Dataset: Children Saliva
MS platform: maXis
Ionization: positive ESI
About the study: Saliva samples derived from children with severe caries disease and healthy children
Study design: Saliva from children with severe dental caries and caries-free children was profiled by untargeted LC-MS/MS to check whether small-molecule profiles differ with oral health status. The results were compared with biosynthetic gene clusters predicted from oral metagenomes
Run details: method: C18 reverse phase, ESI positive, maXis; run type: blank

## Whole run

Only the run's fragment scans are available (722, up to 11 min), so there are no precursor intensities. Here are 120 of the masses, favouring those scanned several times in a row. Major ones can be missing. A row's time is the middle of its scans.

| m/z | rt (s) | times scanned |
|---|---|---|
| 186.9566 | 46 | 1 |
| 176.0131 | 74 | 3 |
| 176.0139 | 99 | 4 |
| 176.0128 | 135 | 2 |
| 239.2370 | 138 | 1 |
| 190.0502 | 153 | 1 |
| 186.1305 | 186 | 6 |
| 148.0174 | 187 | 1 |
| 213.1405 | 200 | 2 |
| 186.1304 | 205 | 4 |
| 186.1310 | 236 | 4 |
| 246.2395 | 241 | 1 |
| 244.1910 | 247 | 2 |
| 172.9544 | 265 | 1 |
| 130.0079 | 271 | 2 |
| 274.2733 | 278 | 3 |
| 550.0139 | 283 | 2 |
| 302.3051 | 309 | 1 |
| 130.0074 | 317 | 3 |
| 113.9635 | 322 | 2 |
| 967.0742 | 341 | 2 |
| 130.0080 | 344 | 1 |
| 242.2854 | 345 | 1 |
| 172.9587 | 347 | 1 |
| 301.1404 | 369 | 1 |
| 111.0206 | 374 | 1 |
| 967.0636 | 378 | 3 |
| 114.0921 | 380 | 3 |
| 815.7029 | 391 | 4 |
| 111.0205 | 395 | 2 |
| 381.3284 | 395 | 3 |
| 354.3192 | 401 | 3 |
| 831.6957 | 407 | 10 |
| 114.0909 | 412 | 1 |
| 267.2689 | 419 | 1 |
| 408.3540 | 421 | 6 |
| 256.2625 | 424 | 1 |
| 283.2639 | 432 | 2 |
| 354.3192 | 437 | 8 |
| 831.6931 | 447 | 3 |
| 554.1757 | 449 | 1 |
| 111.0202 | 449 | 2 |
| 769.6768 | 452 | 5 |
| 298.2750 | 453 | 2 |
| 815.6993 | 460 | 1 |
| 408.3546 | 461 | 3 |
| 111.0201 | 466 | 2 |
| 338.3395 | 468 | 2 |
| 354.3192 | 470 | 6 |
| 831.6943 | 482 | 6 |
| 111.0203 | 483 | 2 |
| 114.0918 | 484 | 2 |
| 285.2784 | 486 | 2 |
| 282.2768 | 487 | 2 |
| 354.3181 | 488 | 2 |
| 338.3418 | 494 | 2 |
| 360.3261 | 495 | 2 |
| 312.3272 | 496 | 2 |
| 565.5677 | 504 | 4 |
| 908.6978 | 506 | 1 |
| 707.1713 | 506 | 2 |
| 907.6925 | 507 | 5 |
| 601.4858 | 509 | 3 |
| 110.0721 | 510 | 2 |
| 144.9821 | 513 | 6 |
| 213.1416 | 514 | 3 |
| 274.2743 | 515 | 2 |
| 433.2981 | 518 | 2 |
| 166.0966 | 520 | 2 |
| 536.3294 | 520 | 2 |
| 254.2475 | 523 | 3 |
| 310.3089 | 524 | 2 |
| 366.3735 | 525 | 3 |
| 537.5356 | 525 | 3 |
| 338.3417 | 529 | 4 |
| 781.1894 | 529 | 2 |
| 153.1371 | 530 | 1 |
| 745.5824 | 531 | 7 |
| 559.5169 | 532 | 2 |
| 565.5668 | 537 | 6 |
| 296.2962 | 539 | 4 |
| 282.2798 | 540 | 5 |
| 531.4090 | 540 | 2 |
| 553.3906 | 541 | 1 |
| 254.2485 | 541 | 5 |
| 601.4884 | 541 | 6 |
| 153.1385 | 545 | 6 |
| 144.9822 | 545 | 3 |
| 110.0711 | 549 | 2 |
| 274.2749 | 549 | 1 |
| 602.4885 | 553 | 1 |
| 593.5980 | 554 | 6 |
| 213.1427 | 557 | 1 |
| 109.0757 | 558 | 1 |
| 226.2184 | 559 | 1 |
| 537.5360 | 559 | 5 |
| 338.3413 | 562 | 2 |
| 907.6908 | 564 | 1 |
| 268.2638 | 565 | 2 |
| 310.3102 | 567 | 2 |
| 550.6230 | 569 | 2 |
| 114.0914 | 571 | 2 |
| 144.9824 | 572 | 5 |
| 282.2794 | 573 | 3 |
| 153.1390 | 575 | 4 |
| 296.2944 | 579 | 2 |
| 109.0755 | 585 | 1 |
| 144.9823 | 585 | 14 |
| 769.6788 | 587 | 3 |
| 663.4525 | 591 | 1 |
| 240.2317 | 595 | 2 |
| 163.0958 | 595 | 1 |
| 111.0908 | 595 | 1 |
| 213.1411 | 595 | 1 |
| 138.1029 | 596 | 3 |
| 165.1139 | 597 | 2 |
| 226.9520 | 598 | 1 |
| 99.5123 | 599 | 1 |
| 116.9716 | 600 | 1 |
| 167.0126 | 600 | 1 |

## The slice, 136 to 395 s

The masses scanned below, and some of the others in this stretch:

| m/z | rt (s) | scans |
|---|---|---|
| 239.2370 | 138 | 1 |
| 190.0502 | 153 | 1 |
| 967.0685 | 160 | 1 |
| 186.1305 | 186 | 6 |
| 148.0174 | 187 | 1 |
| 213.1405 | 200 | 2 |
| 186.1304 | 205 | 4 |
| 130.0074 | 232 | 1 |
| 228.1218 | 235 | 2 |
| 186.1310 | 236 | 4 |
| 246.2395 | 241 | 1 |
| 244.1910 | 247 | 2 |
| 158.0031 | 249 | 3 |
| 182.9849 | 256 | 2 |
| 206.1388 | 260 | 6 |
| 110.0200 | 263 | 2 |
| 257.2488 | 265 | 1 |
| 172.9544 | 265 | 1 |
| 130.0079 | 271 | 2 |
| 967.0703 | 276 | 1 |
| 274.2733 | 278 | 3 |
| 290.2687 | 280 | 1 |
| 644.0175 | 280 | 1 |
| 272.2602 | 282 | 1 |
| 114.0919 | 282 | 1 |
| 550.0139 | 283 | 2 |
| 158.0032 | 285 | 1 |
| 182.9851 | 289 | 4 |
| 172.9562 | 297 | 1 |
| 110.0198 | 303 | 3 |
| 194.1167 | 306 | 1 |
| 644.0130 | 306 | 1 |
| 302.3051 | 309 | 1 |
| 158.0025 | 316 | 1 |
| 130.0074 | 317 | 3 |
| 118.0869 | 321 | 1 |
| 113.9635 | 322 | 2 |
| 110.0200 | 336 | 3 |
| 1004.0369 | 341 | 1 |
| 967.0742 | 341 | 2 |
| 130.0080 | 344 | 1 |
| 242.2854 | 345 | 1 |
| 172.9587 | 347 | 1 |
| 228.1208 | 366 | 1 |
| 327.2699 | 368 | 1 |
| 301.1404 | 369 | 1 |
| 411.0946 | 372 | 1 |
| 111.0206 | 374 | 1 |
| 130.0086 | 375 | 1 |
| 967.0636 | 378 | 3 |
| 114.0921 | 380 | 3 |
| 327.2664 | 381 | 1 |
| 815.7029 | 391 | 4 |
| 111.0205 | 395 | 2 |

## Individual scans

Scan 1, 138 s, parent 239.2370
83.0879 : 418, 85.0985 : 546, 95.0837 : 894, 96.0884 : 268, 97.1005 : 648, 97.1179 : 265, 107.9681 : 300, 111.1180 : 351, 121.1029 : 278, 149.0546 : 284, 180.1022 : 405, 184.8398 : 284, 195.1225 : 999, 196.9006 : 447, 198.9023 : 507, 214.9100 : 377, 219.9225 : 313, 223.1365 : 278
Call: Best ion formula, uncertain: C16H31O+. Some main peaks are unassigned, so the spectrum may be mixed.

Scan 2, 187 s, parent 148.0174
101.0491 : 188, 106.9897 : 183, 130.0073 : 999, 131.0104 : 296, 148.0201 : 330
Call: Neutral losses: H2O to 130.0073. Best ion formula, uncertain: C3H6N3O2S+. Estimated probability 0.64.

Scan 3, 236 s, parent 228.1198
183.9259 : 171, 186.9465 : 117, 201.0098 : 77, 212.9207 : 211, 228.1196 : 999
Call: Best ion formula, uncertain: C9H19NNaO4+. Another ion of the same compound would help confirm this.

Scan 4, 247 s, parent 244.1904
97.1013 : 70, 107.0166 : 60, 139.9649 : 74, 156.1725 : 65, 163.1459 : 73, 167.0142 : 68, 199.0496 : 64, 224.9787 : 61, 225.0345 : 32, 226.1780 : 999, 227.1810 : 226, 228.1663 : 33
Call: Ion formula C13H26NO3+; adduct and structure open. This scan alone may not settle the call.

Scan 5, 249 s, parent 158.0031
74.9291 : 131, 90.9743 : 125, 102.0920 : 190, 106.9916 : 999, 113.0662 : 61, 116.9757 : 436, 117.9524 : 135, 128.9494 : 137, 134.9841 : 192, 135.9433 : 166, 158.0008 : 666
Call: Reads as inorganic or metal-containing ion. This scan alone may not settle the call. Estimated probability 0.62.

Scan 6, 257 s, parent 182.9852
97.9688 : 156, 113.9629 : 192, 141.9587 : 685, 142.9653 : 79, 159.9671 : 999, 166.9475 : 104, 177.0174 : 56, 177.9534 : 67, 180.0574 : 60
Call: Reads as inorganic or metal-containing ion. Estimated probability 0.80.

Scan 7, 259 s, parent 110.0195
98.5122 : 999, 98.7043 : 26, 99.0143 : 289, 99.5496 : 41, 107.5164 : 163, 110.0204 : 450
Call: Reads as inorganic or metal-containing ion. This scan alone may not settle the call. Estimated probability 0.75.

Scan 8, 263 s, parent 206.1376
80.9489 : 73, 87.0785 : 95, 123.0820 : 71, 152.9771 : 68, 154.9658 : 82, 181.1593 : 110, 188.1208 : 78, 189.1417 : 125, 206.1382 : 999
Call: Best ion formula, uncertain: C9H20NO4+. This scan alone may not settle the call.

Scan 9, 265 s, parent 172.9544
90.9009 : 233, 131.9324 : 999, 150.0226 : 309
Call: Reads as inorganic or metal-containing ion. This scan alone may not settle the call. Estimated probability 0.78.

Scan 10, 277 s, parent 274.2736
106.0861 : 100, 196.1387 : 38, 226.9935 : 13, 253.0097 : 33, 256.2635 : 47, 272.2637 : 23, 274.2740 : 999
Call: Neutral losses: H2O to 256.2635. Ion formula C16H36NO2+; adduct and structure open. Estimated probability 0.99.

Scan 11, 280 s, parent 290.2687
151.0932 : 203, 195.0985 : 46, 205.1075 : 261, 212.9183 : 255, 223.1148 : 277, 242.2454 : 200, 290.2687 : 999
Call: Best ion formula, uncertain: C16H36NO3+. This scan alone may not settle the call. Some main peaks are unassigned, so the spectrum may be mixed.

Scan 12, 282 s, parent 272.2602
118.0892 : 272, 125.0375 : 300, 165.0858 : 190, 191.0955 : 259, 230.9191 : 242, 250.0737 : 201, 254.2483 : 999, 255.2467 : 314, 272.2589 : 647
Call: Neutral losses: H2O to 254.2483. Best ion formula, uncertain: C16H34NO2+. This scan alone may not settle the call.

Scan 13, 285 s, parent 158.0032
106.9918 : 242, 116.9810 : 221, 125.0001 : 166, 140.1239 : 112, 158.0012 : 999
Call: Reads as inorganic or metal-containing ion. This scan alone may not settle the call. Estimated probability 0.66.

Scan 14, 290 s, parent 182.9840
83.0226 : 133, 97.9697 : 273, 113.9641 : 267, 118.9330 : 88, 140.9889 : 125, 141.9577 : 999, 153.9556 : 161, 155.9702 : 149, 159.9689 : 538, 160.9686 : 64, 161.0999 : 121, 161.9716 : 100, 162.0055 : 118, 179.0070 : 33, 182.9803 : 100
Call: Reads as inorganic or metal-containing ion. Estimated probability 0.80.

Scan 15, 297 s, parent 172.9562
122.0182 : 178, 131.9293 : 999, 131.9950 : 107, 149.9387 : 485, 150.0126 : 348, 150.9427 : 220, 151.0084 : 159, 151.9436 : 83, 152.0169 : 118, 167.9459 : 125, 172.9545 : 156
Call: Reads as inorganic or metal-containing ion. Estimated probability 0.80.

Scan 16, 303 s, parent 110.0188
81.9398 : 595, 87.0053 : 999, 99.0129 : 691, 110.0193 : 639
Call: Reads as inorganic or metal-containing ion. This scan alone may not settle the call. Estimated probability 0.75.

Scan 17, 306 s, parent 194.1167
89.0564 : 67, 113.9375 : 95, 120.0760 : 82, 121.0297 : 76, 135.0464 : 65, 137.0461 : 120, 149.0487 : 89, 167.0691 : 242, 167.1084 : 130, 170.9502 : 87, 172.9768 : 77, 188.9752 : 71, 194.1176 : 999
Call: Best ion formula, uncertain: C11H16NO2+. This scan alone may not settle the call.

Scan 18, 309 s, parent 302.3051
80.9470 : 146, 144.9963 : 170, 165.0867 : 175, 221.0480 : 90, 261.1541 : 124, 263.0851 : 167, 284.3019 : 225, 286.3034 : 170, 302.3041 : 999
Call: Best ion formula, uncertain: C18H40NO2+. Some main peaks are unassigned, so the spectrum may be mixed.

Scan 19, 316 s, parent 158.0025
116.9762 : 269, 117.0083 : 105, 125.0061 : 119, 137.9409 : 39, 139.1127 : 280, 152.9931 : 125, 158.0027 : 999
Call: Reads as inorganic or metal-containing ion. This scan alone may not settle the call. Estimated probability 0.64.

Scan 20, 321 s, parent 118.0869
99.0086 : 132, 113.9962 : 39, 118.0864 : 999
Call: Best ion formula, uncertain: C5H12NO2+. This scan alone may not settle the call.

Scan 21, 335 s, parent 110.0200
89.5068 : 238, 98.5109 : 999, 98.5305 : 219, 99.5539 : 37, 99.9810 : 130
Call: Reads as inorganic or metal-containing ion. This scan alone may not settle the call. Estimated probability 0.66.

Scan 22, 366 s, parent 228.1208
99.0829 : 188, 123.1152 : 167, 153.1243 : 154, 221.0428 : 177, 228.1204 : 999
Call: Best ion formula, uncertain: C9H19NNaO4+. Another ion of the same compound would help confirm this.

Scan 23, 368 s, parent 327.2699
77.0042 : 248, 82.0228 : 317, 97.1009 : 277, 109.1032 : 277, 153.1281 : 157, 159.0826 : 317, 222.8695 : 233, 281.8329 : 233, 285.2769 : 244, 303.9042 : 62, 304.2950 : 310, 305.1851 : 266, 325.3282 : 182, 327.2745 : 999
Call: By mass alone: 153.1281 C10H17O+, 97.1009 C7H13+.

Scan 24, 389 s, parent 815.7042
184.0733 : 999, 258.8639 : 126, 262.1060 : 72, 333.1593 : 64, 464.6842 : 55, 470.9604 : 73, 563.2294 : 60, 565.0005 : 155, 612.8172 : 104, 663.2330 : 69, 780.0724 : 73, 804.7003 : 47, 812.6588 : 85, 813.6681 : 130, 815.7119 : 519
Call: SM 42:1;O2, C47H95N2O6P, [M+H]+; sphingomyelin by its class-specific fragments.

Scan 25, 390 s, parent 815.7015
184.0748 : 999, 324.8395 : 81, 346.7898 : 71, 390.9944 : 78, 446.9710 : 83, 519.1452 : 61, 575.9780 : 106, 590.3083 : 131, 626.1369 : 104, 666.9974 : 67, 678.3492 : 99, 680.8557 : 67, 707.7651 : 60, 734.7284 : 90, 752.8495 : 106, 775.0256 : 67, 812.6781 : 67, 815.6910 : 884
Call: [M+H]+ of SM 42:1;O2, C47H95N2O6P (rule-based lipid annotation).

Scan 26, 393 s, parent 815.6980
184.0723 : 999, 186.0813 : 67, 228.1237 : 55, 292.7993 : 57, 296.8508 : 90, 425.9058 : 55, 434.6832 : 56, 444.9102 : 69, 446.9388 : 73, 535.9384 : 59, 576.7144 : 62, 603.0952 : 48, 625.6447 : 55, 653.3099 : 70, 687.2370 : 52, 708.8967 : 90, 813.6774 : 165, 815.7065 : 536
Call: sphingomyelin; SM 42:1;O2; C47H95N2O6P; [M+H]+.

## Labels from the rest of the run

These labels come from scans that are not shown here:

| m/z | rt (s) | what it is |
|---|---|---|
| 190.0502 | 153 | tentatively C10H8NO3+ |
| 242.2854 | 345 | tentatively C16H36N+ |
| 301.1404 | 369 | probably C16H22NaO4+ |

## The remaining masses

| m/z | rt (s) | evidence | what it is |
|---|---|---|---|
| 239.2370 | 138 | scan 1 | tentatively C16H31O+ (the spectrum may be mixed) |
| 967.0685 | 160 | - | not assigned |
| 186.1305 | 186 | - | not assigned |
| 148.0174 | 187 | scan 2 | tentatively C3H6N3O2S+ |
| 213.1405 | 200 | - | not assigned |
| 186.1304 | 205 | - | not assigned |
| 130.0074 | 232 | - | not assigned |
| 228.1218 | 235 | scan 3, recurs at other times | tentatively C9H19NNaO4+ (perhaps background, or a peak's tail) |
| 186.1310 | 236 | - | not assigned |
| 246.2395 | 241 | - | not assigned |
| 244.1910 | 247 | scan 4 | probably C13H26NO3+ |
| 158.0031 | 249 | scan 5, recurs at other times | probably an inorganic or metal-containing ion (perhaps background, or a peak's tail) |
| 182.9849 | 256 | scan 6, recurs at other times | probably an inorganic or metal-containing ion (perhaps background, or a peak's tail) |
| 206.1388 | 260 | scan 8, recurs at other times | tentatively C9H20NO4+ (perhaps background, or a peak's tail) |
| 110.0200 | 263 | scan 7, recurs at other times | probably an inorganic or metal-containing ion (perhaps background, or a peak's tail) |
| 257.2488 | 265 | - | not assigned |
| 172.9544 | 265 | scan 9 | probably an inorganic or metal-containing ion |
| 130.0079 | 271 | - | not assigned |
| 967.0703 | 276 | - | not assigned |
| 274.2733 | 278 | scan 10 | C16H36NO2+ |
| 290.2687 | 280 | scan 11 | tentatively C16H36NO3+ (the spectrum may be mixed) |
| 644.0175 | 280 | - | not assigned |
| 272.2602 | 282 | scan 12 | tentatively C16H34NO2+ |
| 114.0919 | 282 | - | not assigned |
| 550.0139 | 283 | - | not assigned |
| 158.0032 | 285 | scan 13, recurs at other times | probably an inorganic or metal-containing ion (perhaps background, or a peak's tail) |
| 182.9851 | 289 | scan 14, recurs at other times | probably an inorganic or metal-containing ion (perhaps background, or a peak's tail) |
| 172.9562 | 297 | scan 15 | probably an inorganic or metal-containing ion |
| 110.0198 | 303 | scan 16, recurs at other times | probably an inorganic or metal-containing ion (perhaps background, or a peak's tail) |
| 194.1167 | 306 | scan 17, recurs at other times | tentatively C11H16NO2+ (perhaps background, or a peak's tail) |
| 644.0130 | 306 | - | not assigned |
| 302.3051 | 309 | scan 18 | tentatively C18H40NO2+ (the spectrum may be mixed) |
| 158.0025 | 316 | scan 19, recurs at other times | probably an inorganic or metal-containing ion (perhaps background, or a peak's tail) |
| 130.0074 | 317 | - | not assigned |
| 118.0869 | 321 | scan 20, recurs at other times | tentatively C5H12NO2+ (perhaps background, or a peak's tail) |
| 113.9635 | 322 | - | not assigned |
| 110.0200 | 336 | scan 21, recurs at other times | probably an inorganic or metal-containing ion (perhaps background, or a peak's tail) |
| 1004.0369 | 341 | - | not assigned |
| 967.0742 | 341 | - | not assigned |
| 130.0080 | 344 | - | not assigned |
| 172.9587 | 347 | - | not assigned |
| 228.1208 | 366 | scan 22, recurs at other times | tentatively C9H19NNaO4+ (perhaps background, or a peak's tail) |
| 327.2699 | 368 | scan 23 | not assigned |
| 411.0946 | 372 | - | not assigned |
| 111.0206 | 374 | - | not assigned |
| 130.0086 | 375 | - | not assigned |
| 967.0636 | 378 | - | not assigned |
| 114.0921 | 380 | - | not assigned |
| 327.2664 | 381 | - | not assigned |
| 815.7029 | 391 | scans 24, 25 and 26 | SM 42:1;O2, C47H95N2O6P [M+H]+ |
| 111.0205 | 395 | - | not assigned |